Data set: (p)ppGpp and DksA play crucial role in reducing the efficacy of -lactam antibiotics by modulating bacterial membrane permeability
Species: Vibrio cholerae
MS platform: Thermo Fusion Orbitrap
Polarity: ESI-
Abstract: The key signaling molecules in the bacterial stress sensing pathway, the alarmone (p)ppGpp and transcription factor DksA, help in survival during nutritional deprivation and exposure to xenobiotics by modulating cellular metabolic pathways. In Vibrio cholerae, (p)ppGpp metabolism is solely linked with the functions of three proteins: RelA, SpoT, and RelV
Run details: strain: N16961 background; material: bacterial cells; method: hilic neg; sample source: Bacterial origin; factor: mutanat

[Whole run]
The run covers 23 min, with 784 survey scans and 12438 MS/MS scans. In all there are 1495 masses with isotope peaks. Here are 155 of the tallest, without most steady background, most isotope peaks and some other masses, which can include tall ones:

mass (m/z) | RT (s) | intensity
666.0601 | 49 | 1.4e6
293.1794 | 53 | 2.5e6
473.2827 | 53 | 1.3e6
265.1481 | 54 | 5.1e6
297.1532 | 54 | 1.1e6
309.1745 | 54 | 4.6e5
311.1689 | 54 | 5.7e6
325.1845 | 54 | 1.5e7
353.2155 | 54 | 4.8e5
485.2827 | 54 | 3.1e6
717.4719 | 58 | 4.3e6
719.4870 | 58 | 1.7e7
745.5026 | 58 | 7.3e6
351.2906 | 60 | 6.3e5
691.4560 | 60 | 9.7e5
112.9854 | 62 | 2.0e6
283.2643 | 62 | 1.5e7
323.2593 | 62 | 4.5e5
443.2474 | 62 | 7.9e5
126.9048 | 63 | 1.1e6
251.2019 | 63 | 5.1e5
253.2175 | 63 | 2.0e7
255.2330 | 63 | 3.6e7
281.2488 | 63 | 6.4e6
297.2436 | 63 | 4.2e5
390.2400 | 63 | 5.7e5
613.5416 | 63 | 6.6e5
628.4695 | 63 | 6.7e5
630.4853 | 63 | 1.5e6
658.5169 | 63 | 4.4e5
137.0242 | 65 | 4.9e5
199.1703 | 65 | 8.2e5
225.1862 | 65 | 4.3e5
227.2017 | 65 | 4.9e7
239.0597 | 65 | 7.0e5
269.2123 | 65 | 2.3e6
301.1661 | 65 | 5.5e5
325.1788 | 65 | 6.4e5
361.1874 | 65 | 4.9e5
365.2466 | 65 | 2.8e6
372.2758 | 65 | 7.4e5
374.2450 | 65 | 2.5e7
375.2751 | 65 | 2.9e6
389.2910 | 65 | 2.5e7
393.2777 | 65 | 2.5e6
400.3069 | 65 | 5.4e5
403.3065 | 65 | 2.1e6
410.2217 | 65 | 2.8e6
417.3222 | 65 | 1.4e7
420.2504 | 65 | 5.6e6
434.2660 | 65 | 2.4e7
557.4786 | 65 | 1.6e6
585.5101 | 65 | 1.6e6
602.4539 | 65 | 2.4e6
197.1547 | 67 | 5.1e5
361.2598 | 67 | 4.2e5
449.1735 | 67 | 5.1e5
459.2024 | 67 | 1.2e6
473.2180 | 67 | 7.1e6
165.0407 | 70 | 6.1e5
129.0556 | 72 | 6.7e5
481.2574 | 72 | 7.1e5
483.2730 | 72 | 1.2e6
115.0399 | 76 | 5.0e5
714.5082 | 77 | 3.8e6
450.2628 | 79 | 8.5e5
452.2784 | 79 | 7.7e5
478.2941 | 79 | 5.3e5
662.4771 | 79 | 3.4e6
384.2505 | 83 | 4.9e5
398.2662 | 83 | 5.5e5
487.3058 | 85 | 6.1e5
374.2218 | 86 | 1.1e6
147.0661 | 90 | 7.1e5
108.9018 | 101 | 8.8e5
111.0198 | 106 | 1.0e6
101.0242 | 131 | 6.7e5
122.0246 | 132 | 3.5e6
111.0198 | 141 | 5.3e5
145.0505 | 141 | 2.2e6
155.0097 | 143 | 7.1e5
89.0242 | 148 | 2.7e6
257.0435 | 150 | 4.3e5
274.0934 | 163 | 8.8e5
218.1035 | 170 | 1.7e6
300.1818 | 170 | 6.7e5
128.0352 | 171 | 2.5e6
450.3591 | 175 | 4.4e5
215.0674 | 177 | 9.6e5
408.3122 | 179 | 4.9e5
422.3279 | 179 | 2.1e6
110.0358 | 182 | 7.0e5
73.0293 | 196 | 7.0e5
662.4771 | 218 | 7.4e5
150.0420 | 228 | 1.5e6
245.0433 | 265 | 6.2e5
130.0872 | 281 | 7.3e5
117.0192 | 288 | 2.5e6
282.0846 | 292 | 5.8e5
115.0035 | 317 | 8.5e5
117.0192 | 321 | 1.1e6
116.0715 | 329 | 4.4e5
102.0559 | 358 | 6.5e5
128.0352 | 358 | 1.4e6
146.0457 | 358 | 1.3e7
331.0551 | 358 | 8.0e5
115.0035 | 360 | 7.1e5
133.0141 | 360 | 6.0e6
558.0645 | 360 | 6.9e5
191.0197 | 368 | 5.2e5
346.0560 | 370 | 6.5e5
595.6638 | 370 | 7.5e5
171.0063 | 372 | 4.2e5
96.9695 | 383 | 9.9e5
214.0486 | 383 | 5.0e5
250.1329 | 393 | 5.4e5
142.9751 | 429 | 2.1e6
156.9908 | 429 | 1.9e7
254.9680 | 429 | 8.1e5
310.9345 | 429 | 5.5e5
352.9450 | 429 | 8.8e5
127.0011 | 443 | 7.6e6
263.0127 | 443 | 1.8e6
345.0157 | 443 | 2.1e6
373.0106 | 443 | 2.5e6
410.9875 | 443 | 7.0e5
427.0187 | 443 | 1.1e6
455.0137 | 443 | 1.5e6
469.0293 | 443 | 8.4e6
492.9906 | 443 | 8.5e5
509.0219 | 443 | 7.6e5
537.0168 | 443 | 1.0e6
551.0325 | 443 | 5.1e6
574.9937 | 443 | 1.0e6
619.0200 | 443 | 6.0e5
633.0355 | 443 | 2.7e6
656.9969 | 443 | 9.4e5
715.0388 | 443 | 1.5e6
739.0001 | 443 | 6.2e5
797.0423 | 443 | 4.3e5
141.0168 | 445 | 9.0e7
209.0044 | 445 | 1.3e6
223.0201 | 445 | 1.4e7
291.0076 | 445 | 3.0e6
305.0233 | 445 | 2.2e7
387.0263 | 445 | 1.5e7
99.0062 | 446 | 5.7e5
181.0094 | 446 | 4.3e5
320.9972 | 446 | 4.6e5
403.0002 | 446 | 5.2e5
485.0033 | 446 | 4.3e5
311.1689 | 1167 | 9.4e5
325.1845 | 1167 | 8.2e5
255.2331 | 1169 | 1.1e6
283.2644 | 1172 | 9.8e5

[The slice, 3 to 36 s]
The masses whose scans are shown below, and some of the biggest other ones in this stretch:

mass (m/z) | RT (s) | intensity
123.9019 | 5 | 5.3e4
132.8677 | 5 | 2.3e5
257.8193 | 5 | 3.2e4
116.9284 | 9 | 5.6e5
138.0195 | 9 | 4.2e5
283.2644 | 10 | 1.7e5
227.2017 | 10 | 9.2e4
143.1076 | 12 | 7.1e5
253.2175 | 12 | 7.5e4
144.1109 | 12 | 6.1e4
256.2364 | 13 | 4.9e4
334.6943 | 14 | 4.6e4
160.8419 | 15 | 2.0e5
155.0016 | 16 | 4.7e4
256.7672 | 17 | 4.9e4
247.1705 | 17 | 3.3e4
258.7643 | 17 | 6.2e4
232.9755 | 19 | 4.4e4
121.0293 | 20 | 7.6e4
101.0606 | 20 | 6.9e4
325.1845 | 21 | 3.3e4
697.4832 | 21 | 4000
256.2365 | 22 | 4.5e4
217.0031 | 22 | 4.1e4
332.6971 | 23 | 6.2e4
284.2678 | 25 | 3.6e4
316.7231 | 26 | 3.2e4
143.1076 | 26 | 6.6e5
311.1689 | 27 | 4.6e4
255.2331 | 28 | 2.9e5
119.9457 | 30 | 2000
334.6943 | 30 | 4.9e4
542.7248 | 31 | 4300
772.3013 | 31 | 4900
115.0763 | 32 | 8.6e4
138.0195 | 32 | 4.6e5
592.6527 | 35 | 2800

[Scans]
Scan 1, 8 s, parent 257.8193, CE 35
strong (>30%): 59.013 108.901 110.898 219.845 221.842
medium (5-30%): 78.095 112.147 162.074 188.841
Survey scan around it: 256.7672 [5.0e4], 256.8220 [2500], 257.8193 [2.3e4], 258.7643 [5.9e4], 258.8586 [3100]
Likely inorganic or metal-containing ion.

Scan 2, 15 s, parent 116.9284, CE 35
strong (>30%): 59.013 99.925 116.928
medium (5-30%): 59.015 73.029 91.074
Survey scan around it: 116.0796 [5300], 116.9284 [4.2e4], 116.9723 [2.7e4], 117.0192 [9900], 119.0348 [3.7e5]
No confident match or formula.

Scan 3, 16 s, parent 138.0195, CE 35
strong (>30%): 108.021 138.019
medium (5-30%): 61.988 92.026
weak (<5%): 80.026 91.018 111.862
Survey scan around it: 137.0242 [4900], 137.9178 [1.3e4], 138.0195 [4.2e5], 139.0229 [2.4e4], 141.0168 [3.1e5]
Ion C6H4NO3-, likely [M-H]- of C6H5NO3; structure open.

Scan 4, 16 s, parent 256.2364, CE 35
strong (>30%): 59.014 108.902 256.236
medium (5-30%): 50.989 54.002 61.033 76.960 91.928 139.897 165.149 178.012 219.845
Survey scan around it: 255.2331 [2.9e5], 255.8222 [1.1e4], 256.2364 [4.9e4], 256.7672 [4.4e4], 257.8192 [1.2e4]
The ion is C16H31O2-. The selected precursor is its M+1 isotope peak. The spectrum may be mixed.

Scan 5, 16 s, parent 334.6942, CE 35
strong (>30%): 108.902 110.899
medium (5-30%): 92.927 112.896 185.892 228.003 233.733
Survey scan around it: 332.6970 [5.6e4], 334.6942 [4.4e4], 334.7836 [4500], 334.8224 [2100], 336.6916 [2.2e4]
Likely inorganic or metal-containing ion.

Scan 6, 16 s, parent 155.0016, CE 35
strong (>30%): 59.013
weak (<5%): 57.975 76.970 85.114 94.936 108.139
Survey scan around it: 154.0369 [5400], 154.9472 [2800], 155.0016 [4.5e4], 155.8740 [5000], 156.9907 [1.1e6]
Ranked ion formulas (unconfirmed): C3H7O5S- 0.59; C5H4N2O2P- 0.10. Top candidate: [M-H]- of C3H8O5S.

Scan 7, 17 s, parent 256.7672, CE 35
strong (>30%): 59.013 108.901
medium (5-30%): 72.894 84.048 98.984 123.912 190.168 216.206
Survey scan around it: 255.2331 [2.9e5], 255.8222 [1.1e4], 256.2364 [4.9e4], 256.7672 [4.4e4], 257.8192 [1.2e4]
Likely inorganic or metal-containing ion. A better scan would help confirm this. The spectrum may be mixed.

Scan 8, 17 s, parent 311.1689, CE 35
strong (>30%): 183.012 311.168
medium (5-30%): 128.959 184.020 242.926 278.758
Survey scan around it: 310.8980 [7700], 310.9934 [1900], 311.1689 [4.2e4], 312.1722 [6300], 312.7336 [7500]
Best ion formula, uncertain: C17H27O3S-.
Annotated peaks:
  183.012 C8H7O3S- (loss of C9H20)
  184.020 C8H8O3S-•
  311.168 C17H27O3S- precursor
Candidates for C17H28O3S [M-H]-, with the chance of each:
  4-undecylbenzenesulfonic acid, CCCCCCCCCCCc1ccc(S(=O)(=O)O)cc1, p=0.09
  4-undecan-3-ylbenzenesulfonic acid, CCCCCCCCC(CC)c1ccc(S(=O)(=O)O)cc1, p=0.06
  4-undecan-2-ylbenzenesulfonic acid, CCCCCCCCCC(C)c1ccc(S(=O)(=O)O)cc1, p=0.03
  C11-LAS, CCCCCCC(CCCC)c1ccc(S(=O)(=O)O)cc1, p=0.03
  other, p=0.79

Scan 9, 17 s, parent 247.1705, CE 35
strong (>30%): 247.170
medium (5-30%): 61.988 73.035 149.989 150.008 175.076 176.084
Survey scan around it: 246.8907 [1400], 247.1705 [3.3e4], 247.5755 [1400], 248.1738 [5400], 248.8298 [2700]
The ion is C16H23O2-.

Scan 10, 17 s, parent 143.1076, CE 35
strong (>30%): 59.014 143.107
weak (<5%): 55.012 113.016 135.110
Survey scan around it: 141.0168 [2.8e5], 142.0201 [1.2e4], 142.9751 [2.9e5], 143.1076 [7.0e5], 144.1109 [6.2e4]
Ion C8H15O2-, likely [M-H]- of C8H16O2; structure open.
Annotated peaks:
  59.014 C2H3O2- (loss of C6H12)
  143.107 C8H15O2- precursor
Candidates for C8H16O2 [M-H]-, with the chance of each:
  Hexyl acetate, CCCCCCOC(C)=O, p=0.25
  other, p=0.75

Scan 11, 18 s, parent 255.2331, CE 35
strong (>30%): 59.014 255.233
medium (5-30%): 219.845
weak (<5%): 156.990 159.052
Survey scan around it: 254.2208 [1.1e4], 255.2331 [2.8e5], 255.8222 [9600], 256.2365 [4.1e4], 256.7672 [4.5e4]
Tentatively Palmitic acid, CCCCCCCCCCCCCCCC(=O)O or a related isomer (C16H32O2, [M-H]-).
Annotated peaks:
  59.014 C2H3O2- (loss of C14H28)
  255.233 C16H31O2- precursor
Candidates for C16H32O2 [M-H]-, with the chance of each:
  Palmitic acid, CCCCCCCCCCCCCCCC(=O)O, p=0.27
  other, p=0.73

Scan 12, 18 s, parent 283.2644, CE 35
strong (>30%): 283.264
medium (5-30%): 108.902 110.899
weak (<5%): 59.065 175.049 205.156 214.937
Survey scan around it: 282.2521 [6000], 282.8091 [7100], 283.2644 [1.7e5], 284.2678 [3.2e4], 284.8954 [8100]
Best ion formula, uncertain: C18H35O2-.

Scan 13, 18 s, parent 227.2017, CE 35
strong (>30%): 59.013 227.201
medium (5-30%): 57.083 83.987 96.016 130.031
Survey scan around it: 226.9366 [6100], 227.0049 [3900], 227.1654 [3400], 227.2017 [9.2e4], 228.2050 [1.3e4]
Ion C14H27O2-, likely [M-H]- of C14H28O2; structure open.
Annotated peaks:
  59.013 C2H3O2- (loss of C12H24)
  227.201 C14H27O2- precursor
Candidates for C14H28O2 [M-H]-, with the chance of each:
  Dodecyl acetate, CCCCCCCCCCCCOC(C)=O, p=0.25
  other, p=0.75

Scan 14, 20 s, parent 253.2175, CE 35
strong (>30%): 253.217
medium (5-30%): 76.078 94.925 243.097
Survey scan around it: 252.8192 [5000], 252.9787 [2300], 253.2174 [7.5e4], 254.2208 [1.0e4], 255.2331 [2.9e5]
Best ion formula, uncertain: C16H29O2-.

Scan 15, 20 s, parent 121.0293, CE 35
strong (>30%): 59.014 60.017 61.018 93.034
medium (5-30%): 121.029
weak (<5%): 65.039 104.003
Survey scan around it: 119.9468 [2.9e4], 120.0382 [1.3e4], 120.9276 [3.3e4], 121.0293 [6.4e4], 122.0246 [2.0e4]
Ion C7H5O2-, likely [M-H]- of C7H6O2; structure open.

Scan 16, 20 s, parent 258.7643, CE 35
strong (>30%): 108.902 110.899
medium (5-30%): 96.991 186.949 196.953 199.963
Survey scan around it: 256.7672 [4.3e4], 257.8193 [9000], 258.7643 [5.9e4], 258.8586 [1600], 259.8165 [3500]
Likely inorganic or metal-containing ion.

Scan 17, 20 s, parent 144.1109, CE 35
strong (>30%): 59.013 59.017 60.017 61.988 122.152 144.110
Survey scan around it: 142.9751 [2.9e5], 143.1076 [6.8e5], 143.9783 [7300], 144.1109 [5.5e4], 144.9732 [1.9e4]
The ion is C8H15O2-. The selected precursor is its M+1 isotope peak.

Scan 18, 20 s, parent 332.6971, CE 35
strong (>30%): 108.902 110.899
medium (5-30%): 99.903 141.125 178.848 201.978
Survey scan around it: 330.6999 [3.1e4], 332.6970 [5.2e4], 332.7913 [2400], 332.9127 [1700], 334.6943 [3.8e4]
Likely inorganic or metal-containing ion.

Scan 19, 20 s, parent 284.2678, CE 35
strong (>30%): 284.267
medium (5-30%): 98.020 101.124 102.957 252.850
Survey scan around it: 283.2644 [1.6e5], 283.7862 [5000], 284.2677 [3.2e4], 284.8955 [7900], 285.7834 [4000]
Best ion formula, uncertain: C18H35O2-. The selected precursor is its M+1 isotope peak.

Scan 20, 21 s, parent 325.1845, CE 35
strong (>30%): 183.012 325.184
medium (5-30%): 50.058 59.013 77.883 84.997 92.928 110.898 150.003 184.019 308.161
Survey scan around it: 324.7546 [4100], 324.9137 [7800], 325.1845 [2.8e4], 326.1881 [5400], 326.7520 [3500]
Tentatively Dodecylbenzenesulfonic acid, CCCCCCCCCCCCc1ccc(S(=O)(=O)O)cc1 or a related isomer (C18H30O3S, [M-H]-).
Annotated peaks:
  59.013 C2H3O2-
  183.012 C8H7O3S- (loss of C10H22)
  184.019 C8H8O3S-•
  325.184 C18H29O3S- precursor
Candidates for C18H30O3S [M-H]-, with the chance of each:
  Dodecylbenzenesulfonic acid, CCCCCCCCCCCCc1ccc(S(=O)(=O)O)cc1, p=0.47
  other, p=0.53

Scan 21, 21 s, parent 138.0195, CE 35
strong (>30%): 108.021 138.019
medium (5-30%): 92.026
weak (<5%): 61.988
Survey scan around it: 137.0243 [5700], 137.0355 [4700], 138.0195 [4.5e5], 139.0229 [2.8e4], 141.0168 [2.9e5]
Ion C6H4NO3-, likely [M-H]- of C6H5NO3; structure open.

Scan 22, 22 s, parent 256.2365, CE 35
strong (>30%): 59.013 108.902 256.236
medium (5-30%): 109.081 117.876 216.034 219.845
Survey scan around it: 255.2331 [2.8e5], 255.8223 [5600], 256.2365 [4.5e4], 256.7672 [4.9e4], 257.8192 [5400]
The ion is C16H31O2-. The selected precursor is its M+1 isotope peak. The spectrum may be mixed.

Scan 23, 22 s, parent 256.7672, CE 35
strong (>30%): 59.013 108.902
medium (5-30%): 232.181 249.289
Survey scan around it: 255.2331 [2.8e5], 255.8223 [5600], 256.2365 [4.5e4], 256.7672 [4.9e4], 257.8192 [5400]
Likely inorganic or metal-containing ion. A better scan would help confirm this.

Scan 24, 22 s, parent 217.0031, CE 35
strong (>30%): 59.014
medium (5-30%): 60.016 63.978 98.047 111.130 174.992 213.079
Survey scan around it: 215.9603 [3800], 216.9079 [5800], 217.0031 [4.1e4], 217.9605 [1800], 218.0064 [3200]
Precursor loses C2H2O to 174.992.

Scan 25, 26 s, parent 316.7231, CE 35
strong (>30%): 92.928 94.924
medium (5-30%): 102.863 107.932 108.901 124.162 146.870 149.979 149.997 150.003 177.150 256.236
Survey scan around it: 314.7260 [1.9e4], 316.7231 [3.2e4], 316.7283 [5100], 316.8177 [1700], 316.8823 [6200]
Likely inorganic or metal-containing ion.

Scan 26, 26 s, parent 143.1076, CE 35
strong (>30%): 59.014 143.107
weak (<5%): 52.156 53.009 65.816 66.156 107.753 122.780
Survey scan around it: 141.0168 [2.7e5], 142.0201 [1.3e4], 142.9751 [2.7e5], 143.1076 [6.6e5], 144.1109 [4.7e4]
Ion C8H15O2-, likely [M-H]- of C8H16O2; structure open. A better scan would help confirm this.
Annotated peaks:
  59.014 C2H3O2- (loss of C6H12)
  143.107 C8H15O2- precursor
Candidates for C8H16O2 [M-H]-, with the chance of each:
  Hexyl acetate, CCCCCCOC(C)=O, p=0.22
  other, p=0.78

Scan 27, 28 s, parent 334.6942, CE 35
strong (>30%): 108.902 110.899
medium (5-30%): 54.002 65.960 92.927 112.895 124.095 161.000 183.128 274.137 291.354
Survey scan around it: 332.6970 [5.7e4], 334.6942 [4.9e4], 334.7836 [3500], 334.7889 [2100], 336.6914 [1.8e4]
Likely inorganic or metal-containing ion.

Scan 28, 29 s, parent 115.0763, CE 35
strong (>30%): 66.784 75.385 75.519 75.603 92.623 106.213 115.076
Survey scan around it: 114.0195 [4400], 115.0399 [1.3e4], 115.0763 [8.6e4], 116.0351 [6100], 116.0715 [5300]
Best ion formula, uncertain: C6H11O2-. A better scan would help confirm this. Much of the strong signal is not assigned to this ion.

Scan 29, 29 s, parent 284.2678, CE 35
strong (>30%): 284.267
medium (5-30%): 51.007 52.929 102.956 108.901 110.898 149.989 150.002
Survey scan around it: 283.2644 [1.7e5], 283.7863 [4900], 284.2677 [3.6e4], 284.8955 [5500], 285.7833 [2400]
Best ion formula, uncertain: C18H35O2-. The selected precursor is its M+1 isotope peak.

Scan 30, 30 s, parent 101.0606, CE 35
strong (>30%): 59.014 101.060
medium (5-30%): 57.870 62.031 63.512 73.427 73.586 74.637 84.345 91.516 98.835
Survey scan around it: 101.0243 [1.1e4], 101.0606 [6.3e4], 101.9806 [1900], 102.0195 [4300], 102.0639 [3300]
The ion is C5H9O2-. A better scan would help confirm this.

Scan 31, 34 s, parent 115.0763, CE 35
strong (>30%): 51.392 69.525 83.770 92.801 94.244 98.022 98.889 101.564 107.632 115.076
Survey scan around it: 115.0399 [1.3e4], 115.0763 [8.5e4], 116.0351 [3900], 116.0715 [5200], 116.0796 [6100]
Best ion formula, uncertain: C6H11O2-. A better scan would help confirm this. Much of the strong signal is not assigned to this ion.

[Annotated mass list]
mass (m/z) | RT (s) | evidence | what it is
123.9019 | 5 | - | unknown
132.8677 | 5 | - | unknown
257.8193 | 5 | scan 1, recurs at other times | probably an inorganic or metal-containing ion (perhaps background, or a peak's tail)
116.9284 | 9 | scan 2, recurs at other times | unknown (perhaps background, or a peak's tail)
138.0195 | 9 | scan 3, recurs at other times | probably C6H5NO3 [M-H]- (perhaps background, or a peak's tail)
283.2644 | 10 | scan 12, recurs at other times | tentatively C18H35O2- (perhaps background, or a peak's tail)
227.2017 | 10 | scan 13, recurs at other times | probably C14H28O2 [M-H]- (perhaps background, or a peak's tail)
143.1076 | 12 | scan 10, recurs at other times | probably C8H16O2 [M-H]- (perhaps background, or a peak's tail)
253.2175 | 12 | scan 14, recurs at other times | tentatively C16H29O2- (perhaps background, or a peak's tail)
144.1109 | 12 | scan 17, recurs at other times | perhaps an isotope peak of C8H15O2- (perhaps background, or a peak's tail)
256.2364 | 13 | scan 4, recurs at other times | perhaps an isotope peak of C16H31O2- (perhaps background, or a peak's tail)
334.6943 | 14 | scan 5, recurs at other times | probably an inorganic or metal-containing ion (perhaps background, or a peak's tail)
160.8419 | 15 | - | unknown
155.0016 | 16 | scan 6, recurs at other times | unknown (perhaps background, or a peak's tail)
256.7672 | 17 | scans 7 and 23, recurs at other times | probably an inorganic or metal-containing ion (perhaps background, or a peak's tail)
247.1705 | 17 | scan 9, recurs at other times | probably C16H23O2- (perhaps background, or a peak's tail)
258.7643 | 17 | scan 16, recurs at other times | probably an inorganic or metal-containing ion (perhaps background, or a peak's tail)
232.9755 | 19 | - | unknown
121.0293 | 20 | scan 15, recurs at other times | probably C7H6O2 [M-H]- (perhaps background, or a peak's tail)
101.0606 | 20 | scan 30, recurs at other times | probably C5H9O2- (perhaps background, or a peak's tail)
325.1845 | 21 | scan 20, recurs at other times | tentatively Dodecylbenzenesulfonic acid or an isomer, C18H30O3S [M-H]-, usually a lab contaminant (perhaps background, or a peak's tail)
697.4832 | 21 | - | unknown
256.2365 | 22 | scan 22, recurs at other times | perhaps an isotope peak of C16H31O2- (perhaps background, or a peak's tail)
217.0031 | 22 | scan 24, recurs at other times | unknown (perhaps background, or a peak's tail)
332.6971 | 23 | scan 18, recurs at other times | probably an inorganic or metal-containing ion (perhaps background, or a peak's tail)
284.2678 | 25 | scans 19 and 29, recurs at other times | perhaps an isotope peak of C18H35O2- (perhaps background, or a peak's tail)
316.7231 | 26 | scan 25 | probably an inorganic or metal-containing ion
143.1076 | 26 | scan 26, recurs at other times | probably C8H16O2 [M-H]- (perhaps background, or a peak's tail)
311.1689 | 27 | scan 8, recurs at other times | tentatively C17H27O3S- (perhaps background, or a peak's tail)
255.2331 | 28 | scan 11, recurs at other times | tentatively Palmitic acid or an isomer, C16H32O2 [M-H]- (perhaps background, or a peak's tail)
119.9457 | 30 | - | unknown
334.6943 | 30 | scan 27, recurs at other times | probably an inorganic or metal-containing ion (perhaps background, or a peak's tail)
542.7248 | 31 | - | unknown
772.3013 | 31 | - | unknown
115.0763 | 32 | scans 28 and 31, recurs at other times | tentatively C6H11O2- (the spectrum may be mixed) (perhaps background, or a peak's tail)
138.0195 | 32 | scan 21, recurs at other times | probably C6H5NO3 [M-H]- (perhaps background, or a peak's tail)
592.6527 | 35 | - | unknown